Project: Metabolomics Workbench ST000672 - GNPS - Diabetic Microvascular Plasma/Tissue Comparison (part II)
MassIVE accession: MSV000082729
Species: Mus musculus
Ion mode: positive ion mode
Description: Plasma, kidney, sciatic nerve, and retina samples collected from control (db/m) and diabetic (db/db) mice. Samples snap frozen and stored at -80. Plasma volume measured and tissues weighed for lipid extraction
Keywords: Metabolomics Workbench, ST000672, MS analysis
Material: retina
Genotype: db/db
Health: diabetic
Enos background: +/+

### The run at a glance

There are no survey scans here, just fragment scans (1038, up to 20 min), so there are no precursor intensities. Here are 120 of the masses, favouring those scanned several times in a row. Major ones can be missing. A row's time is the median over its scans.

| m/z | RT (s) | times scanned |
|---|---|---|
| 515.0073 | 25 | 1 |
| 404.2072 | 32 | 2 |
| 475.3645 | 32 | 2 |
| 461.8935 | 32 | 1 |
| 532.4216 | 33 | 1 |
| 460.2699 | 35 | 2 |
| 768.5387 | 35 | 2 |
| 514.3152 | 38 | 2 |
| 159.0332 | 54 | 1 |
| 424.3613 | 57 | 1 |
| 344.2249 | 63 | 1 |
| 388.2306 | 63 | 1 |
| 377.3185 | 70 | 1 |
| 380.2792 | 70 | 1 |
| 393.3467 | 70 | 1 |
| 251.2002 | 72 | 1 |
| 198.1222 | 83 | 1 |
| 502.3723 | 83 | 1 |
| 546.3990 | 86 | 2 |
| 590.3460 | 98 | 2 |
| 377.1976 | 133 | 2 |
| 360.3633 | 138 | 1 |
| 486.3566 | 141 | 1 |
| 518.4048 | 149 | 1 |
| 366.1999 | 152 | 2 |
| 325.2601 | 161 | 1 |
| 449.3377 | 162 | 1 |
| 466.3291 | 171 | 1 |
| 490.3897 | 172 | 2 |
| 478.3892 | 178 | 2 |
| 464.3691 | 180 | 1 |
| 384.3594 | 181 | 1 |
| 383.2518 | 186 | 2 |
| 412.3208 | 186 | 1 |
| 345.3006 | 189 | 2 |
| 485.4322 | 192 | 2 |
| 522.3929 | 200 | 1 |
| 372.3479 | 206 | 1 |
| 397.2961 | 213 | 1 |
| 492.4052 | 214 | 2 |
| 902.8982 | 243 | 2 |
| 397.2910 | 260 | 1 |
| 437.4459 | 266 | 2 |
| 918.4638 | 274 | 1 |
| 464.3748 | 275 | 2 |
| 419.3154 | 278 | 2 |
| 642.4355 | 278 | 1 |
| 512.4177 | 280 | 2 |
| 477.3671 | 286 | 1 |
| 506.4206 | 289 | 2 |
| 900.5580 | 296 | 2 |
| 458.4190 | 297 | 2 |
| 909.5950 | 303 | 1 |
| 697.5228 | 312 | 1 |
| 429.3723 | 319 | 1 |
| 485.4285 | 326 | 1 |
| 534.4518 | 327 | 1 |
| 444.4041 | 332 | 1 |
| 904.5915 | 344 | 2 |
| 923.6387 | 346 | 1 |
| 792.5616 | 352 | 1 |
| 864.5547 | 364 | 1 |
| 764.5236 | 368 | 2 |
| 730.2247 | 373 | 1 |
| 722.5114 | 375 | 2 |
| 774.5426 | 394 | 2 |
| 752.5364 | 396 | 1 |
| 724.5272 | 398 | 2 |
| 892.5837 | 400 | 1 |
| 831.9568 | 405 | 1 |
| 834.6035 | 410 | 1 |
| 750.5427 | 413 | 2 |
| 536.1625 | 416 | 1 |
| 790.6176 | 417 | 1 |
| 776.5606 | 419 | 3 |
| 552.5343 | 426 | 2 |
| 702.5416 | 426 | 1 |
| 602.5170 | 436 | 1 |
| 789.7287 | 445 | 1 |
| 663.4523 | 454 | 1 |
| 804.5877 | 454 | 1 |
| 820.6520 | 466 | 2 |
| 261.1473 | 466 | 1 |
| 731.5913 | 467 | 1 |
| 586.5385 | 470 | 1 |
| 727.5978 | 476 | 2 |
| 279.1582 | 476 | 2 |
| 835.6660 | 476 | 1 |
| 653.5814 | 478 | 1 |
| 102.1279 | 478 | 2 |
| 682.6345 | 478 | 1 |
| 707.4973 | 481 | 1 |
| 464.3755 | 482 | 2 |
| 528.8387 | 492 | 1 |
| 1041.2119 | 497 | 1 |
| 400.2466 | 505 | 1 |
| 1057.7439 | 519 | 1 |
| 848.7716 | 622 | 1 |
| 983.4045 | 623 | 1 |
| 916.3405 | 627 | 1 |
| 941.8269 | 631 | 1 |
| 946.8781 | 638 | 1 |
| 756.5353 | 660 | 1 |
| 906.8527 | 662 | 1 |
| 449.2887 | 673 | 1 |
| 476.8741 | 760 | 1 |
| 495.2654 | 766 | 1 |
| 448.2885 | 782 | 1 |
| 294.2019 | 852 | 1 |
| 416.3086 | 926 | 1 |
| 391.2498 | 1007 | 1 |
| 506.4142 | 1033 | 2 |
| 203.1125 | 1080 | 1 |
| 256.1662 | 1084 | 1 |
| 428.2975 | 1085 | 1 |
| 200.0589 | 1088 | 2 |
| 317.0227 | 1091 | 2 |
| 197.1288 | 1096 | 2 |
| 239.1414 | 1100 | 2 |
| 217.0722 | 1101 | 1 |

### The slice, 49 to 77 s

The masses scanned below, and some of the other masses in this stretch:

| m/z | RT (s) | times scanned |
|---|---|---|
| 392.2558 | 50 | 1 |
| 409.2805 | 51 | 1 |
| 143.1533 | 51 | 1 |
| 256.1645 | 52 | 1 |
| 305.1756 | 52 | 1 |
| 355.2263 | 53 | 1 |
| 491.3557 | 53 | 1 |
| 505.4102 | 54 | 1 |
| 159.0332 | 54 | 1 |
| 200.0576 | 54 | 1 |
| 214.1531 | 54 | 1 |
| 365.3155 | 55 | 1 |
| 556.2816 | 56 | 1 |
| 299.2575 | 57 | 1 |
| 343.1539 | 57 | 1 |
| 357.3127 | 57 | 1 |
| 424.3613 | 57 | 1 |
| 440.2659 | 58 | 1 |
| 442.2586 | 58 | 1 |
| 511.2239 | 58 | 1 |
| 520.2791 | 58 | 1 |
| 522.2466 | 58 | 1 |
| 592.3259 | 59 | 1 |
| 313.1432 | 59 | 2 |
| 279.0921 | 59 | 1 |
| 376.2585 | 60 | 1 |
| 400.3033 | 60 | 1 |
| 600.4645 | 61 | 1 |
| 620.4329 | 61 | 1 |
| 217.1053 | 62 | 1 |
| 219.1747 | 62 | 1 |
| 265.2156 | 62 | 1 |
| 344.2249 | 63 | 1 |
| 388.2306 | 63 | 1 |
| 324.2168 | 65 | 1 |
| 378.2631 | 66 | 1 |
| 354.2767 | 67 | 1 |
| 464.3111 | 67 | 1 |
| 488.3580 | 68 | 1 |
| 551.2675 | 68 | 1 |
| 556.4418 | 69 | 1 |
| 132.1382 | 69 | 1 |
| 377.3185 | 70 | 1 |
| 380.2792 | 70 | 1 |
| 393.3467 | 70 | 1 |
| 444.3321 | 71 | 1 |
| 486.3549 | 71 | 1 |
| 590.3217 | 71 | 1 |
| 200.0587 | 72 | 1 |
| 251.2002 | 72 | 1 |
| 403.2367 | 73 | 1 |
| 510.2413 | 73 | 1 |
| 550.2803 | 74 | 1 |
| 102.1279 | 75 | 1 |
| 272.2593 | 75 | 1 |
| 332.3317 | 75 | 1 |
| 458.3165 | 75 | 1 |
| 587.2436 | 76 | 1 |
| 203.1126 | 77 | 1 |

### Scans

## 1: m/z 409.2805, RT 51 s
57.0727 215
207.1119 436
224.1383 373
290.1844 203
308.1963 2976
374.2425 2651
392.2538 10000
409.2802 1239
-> Tentative composition C21H37N4O4+. Estimated probability 0.89.
Chance of each structure for C21H33N3O4 [M+NH4]+:
CC(C)(C)C(=O)Nc1cc(NC(=O)C(C)(C)C)c(O)c(NC(=O)C(C)(C)C)c1 (in silico): 0.17
none of these: 0.83
Fragment ions:
207.1119 C11H15N2O2+
308.1963 C16H26N3O3+
374.2425 C21H32N3O3+ (H2O + NH3 lost)
392.2538 C21H34N3O4+ (NH3 lost)
409.2802 C21H37N4O4+ precursor

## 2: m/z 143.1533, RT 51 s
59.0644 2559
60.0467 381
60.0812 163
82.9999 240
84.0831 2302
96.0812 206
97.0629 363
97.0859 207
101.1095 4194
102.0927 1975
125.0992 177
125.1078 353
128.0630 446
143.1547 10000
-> Unknown.

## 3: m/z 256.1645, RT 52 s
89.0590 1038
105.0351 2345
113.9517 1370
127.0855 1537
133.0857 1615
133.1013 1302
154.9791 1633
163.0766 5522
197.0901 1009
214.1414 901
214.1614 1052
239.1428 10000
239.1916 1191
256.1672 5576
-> Losses from the precursor: C3H9N to 197.0901. Small ions: 89.0590 C4H9O2+.

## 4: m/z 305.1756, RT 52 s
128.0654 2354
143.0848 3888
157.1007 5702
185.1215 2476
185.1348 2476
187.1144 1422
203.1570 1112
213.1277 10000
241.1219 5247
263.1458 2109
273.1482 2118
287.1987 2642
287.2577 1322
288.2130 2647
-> Tentative composition C18H25O4+. Estimated probability 0.79.
Chance of each structure for C18H24O4 [M+H]+:
COC(=O)C(C(=O)OC)=C1C=C2C=C(C)CCC2C(C)(C)C1: 0.04
COC(=O)C1Cc2ccccc2C(C)(C(C)C)C1C(=O)OC: 0.04
CCCCc1ccc2c(c1C)CC(C(=O)OC)(C(=O)OC)C2: 0.04
dimethyl 2-[(Z)-1-(4-methylphenyl)hex-1-enyl]propanedioate, CCCCC=C(c1ccc(C)cc1)C(C(=O)OC)C(=O)OC: 0.03
none of these: 0.85
Fragment ions:
143.0848 C11H11+
157.1007 C12H13+
213.1277 C15H17O+ (C3H8O3 lost)
241.1219 C16H17O2+
273.1482 C17H21O3+ (CH4O lost)

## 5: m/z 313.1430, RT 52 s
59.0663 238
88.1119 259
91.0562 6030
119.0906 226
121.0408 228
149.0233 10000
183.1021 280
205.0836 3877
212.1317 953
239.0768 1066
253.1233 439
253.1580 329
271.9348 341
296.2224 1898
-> Tentative composition C19H21O4+. This scan alone may not settle the call.

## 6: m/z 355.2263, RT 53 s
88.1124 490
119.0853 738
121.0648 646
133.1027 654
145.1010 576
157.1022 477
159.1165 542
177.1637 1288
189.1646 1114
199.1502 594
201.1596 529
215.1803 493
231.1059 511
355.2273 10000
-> Tentative composition C23H31O3+. Estimated probability 0.54.
Fragment ions:
119.0853 C9H11+
121.0648 C8H9O+
133.1027 C10H13+
145.1010 C11H13+
157.1022 C12H13+
159.1165 C12H15+
177.1637 C13H21+
189.1646 C14H21+
215.1803 C16H23+
355.2273 C23H31O3+ precursor

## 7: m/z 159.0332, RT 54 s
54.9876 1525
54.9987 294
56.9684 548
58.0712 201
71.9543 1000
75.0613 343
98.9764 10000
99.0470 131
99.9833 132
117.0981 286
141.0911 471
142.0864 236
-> Reads as inorganic or metal-containing ion. Estimated probability 0.80.

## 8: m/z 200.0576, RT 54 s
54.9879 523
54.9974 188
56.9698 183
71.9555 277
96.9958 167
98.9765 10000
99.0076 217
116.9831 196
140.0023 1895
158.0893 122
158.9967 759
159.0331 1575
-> Probably not a sample metabolite as such: calcium adduct ion, CaC7H14NO3+. Estimated probability 0.58.

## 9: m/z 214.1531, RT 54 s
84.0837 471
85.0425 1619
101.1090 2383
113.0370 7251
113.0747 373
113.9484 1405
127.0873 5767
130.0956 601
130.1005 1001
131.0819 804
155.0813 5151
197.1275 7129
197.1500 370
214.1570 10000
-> Tentative composition C10H20N3O2+. Estimated probability 0.74.
Fragment ions:
127.0873 C6H11N2O+ (C4H9NO lost)
131.0819 C5H11N2O2+ (C5H9N lost)
155.0813 C7H11N2O2+ (C3H9N lost)
197.1275 C10H17N2O2+ (NH3 lost)
214.1570 C10H20N3O2+ precursor

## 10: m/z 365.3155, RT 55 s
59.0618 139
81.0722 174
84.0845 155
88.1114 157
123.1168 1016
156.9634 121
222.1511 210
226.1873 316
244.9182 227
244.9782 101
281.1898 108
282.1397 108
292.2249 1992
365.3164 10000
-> Small ions: 88.1114 C5H14N+, 59.0618 C2H7N2+. Ranked ion formulas (unconfirmed): C22H41N2O2+ 0.40.

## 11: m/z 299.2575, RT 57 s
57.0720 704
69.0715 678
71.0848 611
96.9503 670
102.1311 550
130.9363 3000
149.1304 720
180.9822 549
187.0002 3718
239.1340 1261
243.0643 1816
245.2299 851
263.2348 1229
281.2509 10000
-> Ion formula C18H35O3+; adduct and structure open. This scan alone may not settle the call.

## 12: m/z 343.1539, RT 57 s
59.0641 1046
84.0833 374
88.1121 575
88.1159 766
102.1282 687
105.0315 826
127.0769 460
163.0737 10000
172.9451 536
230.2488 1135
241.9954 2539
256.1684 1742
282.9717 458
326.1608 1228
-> Ion formula C20H23O5+; adduct and structure open.

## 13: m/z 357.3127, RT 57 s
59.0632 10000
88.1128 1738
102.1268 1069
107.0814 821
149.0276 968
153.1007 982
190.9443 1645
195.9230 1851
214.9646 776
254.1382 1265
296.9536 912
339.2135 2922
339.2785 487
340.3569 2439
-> Small ions: 102.1268 C6H16N+, 88.1128 C5H14N+.

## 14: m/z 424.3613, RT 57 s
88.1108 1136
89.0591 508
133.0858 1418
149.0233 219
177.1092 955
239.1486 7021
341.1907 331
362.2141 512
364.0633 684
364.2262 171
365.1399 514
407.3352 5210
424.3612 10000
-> [M+NH4]+ of C22H46O6; a weak lead is Laureth-5, CCCCCCCCCCCCOCCOCCOCCOCCOCCO or something close to it. This scan alone may not settle the call. Estimated probability 0.62.
Fragment ions:
239.1486 C10H23O6+
407.3352 C22H47O6+ (NH3 lost)
424.3612 C22H50NO6+ precursor

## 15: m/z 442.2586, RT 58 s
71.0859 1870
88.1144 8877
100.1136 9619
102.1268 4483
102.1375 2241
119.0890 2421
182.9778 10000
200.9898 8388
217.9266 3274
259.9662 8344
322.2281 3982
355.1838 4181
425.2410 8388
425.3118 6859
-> Small ions: 102.1268 C6H16N+, 100.1136 C6H14N+, 71.0859 C5H11+.

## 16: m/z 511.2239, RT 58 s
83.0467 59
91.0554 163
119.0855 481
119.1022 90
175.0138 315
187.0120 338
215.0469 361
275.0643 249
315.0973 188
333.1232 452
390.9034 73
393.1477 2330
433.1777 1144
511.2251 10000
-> Losses from the precursor: C6H6 to 433.1777. Small ions: 119.0855 C9H11+.

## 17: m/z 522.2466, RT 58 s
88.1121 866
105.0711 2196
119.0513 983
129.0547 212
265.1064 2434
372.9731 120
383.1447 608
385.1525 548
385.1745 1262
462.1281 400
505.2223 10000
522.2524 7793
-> Losses from the precursor: NH3 to 505.2223. Ranked ion formulas (unconfirmed): C28H35F3NO5+ 0.54; C26H40N3O4S2+ 0.17; C31H37FNO3S+ 0.13. If C28H35F3NO5+: assigned ions: 505.2223 C28H32F3O5+, 383.1447 C20H22F3O4+, 119.0513 C5H8FO2+.

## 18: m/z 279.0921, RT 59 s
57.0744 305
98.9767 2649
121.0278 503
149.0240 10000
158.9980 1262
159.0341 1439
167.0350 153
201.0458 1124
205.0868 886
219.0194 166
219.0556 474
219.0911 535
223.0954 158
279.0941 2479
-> Ion formula C18H16OP+; adduct and structure open. Much of the strong signal is not assigned to this ion.

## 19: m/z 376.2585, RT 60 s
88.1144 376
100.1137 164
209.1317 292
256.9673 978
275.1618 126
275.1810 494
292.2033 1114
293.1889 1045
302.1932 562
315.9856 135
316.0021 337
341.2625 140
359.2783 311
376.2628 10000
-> Tentative composition C21H34N3O3+. Another ion of the same compound would help confirm this.

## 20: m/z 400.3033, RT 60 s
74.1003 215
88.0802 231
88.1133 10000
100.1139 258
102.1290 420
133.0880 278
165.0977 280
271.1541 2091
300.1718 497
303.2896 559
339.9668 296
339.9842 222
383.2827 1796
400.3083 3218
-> Tentative composition C22H42NO5+. This scan alone may not settle the call. Estimated probability 0.89.
Fragment ions:
271.1541 C14H23O5+
303.2896 C18H39O3+ (C4H3NO2 lost)
383.2827 C22H39O5+ (NH3 lost)
400.3083 C22H42NO5+ precursor

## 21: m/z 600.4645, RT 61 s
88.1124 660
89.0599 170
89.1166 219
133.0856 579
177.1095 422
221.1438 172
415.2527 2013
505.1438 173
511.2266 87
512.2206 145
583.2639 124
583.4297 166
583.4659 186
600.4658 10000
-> Tentative composition C30H66NO10+. Estimated probability 0.89. Likely class: Organooxygen compounds.
Fragment ions:
89.0599 C4H9O2+
133.0856 C6H13O3+
415.2527 C18H39O10+
600.4658 C30H66NO10+ precursor

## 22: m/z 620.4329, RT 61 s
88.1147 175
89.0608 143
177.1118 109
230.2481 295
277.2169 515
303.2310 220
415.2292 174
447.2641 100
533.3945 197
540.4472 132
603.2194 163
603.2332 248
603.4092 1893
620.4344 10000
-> [M+NH4]+ of C32H58O10; best candidate, uncertain: Igepal CA, CC(C)(C)CC(C)(C)c1ccc(OCCOCCOCCOCCOCCOCCOCCOCCOCCO)cc1. This scan alone may not settle the call. Estimated probability 0.54.
Chance of each structure for C32H58O10 [M+NH4]+:
Igepal CA, CC(C)(C)CC(C)(C)c1ccc(OCCOCCOCCOCCOCCOCCOCCOCCOCCO)cc1: 0.54
CCCCCCCCc1ccc(OCCOCCOCCOCCOCCOCCOCCOCCOCCO)cc1: 0.12
none of these: 0.34
Fragment ions:
89.0608 C4H9O2+
177.1118 C8H17O4+
230.2481 C14H32NO+
277.2169 C18H29O2+
303.2310 C20H31O2+
603.4092 C32H59O10+ (NH3 lost)
620.4344 C32H62NO10+ precursor

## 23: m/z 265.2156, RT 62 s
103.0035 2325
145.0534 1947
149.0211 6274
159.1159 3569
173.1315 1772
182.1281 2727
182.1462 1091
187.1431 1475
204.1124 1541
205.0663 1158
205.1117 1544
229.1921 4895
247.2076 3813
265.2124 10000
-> Unassigned.

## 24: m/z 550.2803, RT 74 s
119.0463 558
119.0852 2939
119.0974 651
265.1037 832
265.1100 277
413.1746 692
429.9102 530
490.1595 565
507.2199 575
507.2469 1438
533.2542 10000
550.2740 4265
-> Tentative composition C32H40NO7+. Estimated probability 0.58.
Fragment ions:
119.0852 C9H11+
265.1037 C21H13+
533.2542 C32H37O7+ (NH3 lost)
550.2740 C32H40NO7+ precursor

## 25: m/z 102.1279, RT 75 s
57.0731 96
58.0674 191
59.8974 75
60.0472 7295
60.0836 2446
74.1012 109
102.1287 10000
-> Tentative composition C6H16N+.

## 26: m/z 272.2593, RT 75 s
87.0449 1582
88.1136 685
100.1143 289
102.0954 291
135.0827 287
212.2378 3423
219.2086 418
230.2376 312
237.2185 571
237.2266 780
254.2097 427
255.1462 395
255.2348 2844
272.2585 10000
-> Ion C16H34NO2+, likely [M+H]+ of C16H33NO2; structure open. Estimated probability 0.73.
Chance of each structure for C16H30O2 [M+NH4]+:
5-hexadecanolide, CCCCCCCCCCCC1CCCC(=O)O1: 0.07
5-Dodecyldihydro-2(3H)-furanone, CCCCCCCCCCCCC1CCC(=O)O1: 0.04
none of these: 0.89
Fragment ions:
87.0449 C4H7O2+
88.1136 C5H14N+
212.2378 C14H30N+ (C2H4O2 lost)
272.2585 C16H34NO2+ precursor

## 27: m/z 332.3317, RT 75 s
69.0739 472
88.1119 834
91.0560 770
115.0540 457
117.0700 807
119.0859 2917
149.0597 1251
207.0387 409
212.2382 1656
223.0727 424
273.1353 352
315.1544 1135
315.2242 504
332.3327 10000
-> [M]+ of C23H42N; a weak lead is dodecyl-[(4-ethylphenyl)methyl]-dimethylazanium, CCCCCCCCCCCC[N+](C)(C)Cc1ccc(CC)cc1 or something close to it. Estimated probability 0.54.
Fragment ions:
88.1119 C5H14N+
117.0700 C9H9+
119.0859 C9H11+
212.2382 C14H30N+
332.3327 C23H42N+ precursor

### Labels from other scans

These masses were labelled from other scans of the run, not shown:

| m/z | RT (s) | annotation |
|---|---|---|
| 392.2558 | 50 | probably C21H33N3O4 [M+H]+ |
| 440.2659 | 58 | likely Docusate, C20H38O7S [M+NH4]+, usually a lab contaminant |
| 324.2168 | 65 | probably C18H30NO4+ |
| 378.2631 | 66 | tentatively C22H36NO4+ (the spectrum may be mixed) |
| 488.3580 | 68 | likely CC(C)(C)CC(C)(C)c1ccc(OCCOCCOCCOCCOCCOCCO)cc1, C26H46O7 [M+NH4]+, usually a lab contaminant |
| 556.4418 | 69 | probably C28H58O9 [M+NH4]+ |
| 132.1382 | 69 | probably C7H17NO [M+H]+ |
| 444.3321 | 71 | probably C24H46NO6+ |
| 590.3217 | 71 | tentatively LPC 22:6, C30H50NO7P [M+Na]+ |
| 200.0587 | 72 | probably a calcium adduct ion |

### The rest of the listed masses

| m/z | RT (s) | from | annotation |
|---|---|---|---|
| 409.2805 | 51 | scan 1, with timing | probably [M+NH4]+ of the molecule that gives 392.2558 (C21H33N3O4) |
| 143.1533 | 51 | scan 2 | unknown |
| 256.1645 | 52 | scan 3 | unknown |
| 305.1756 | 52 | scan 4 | tentatively C18H25O4+ |
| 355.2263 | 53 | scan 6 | tentatively C23H31O3+ |
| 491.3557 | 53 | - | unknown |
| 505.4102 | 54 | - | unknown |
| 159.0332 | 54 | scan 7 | probably an inorganic or metal-containing ion |
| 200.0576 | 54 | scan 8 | probably a calcium adduct ion |
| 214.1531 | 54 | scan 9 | tentatively C10H20N3O2+ |
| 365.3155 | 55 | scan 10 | unknown |
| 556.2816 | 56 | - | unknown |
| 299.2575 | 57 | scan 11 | probably C18H35O3+ |
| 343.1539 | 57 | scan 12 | probably C20H23O5+ |
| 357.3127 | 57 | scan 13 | unknown |
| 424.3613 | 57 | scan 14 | tentatively Laureth-5 or an isomer, C22H46O6 [M+NH4]+, usually a lab contaminant |
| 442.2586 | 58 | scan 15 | unknown |
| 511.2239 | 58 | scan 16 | unknown |
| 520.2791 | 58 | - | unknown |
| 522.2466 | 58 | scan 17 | unknown |
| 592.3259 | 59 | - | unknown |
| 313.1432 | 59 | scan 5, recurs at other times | tentatively C19H21O4+ (perhaps background, or a peak's tail) |
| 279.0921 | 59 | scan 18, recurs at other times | probably C18H16OP+ (the spectrum may be mixed) (perhaps background, or a peak's tail) |
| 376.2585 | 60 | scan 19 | tentatively C21H34N3O3+ |
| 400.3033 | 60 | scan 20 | tentatively C22H42NO5+ |
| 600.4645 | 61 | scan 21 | tentatively C30H66NO10+ |
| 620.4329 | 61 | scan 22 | tentatively Igepal CA, C32H58O10 [M+NH4]+, usually a lab contaminant |
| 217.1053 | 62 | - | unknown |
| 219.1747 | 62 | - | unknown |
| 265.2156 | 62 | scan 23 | unknown |
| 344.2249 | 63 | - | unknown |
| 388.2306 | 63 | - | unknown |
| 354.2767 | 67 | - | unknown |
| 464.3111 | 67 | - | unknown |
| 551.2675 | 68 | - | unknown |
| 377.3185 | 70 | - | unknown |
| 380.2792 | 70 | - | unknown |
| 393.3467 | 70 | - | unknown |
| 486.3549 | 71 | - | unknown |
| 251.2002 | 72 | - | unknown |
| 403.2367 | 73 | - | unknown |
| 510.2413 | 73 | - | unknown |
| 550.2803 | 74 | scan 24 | tentatively C32H40NO7+ |
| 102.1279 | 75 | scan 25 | tentatively C6H16N+ |
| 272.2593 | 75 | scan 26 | probably C16H33NO2 [M+H]+ |
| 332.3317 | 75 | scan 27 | tentatively dodecyl-[(4-ethylphenyl)methyl]-dimethylazanium or an isomer, C23H42N [M]+, usually a lab contaminant |
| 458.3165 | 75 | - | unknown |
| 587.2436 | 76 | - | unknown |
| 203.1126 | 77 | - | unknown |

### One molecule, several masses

- At 50 s, 2 masses probably come from one molecule, C21H33N3O4: 392.2558 [M+H]+ and 409.2805 [M+NH4]+.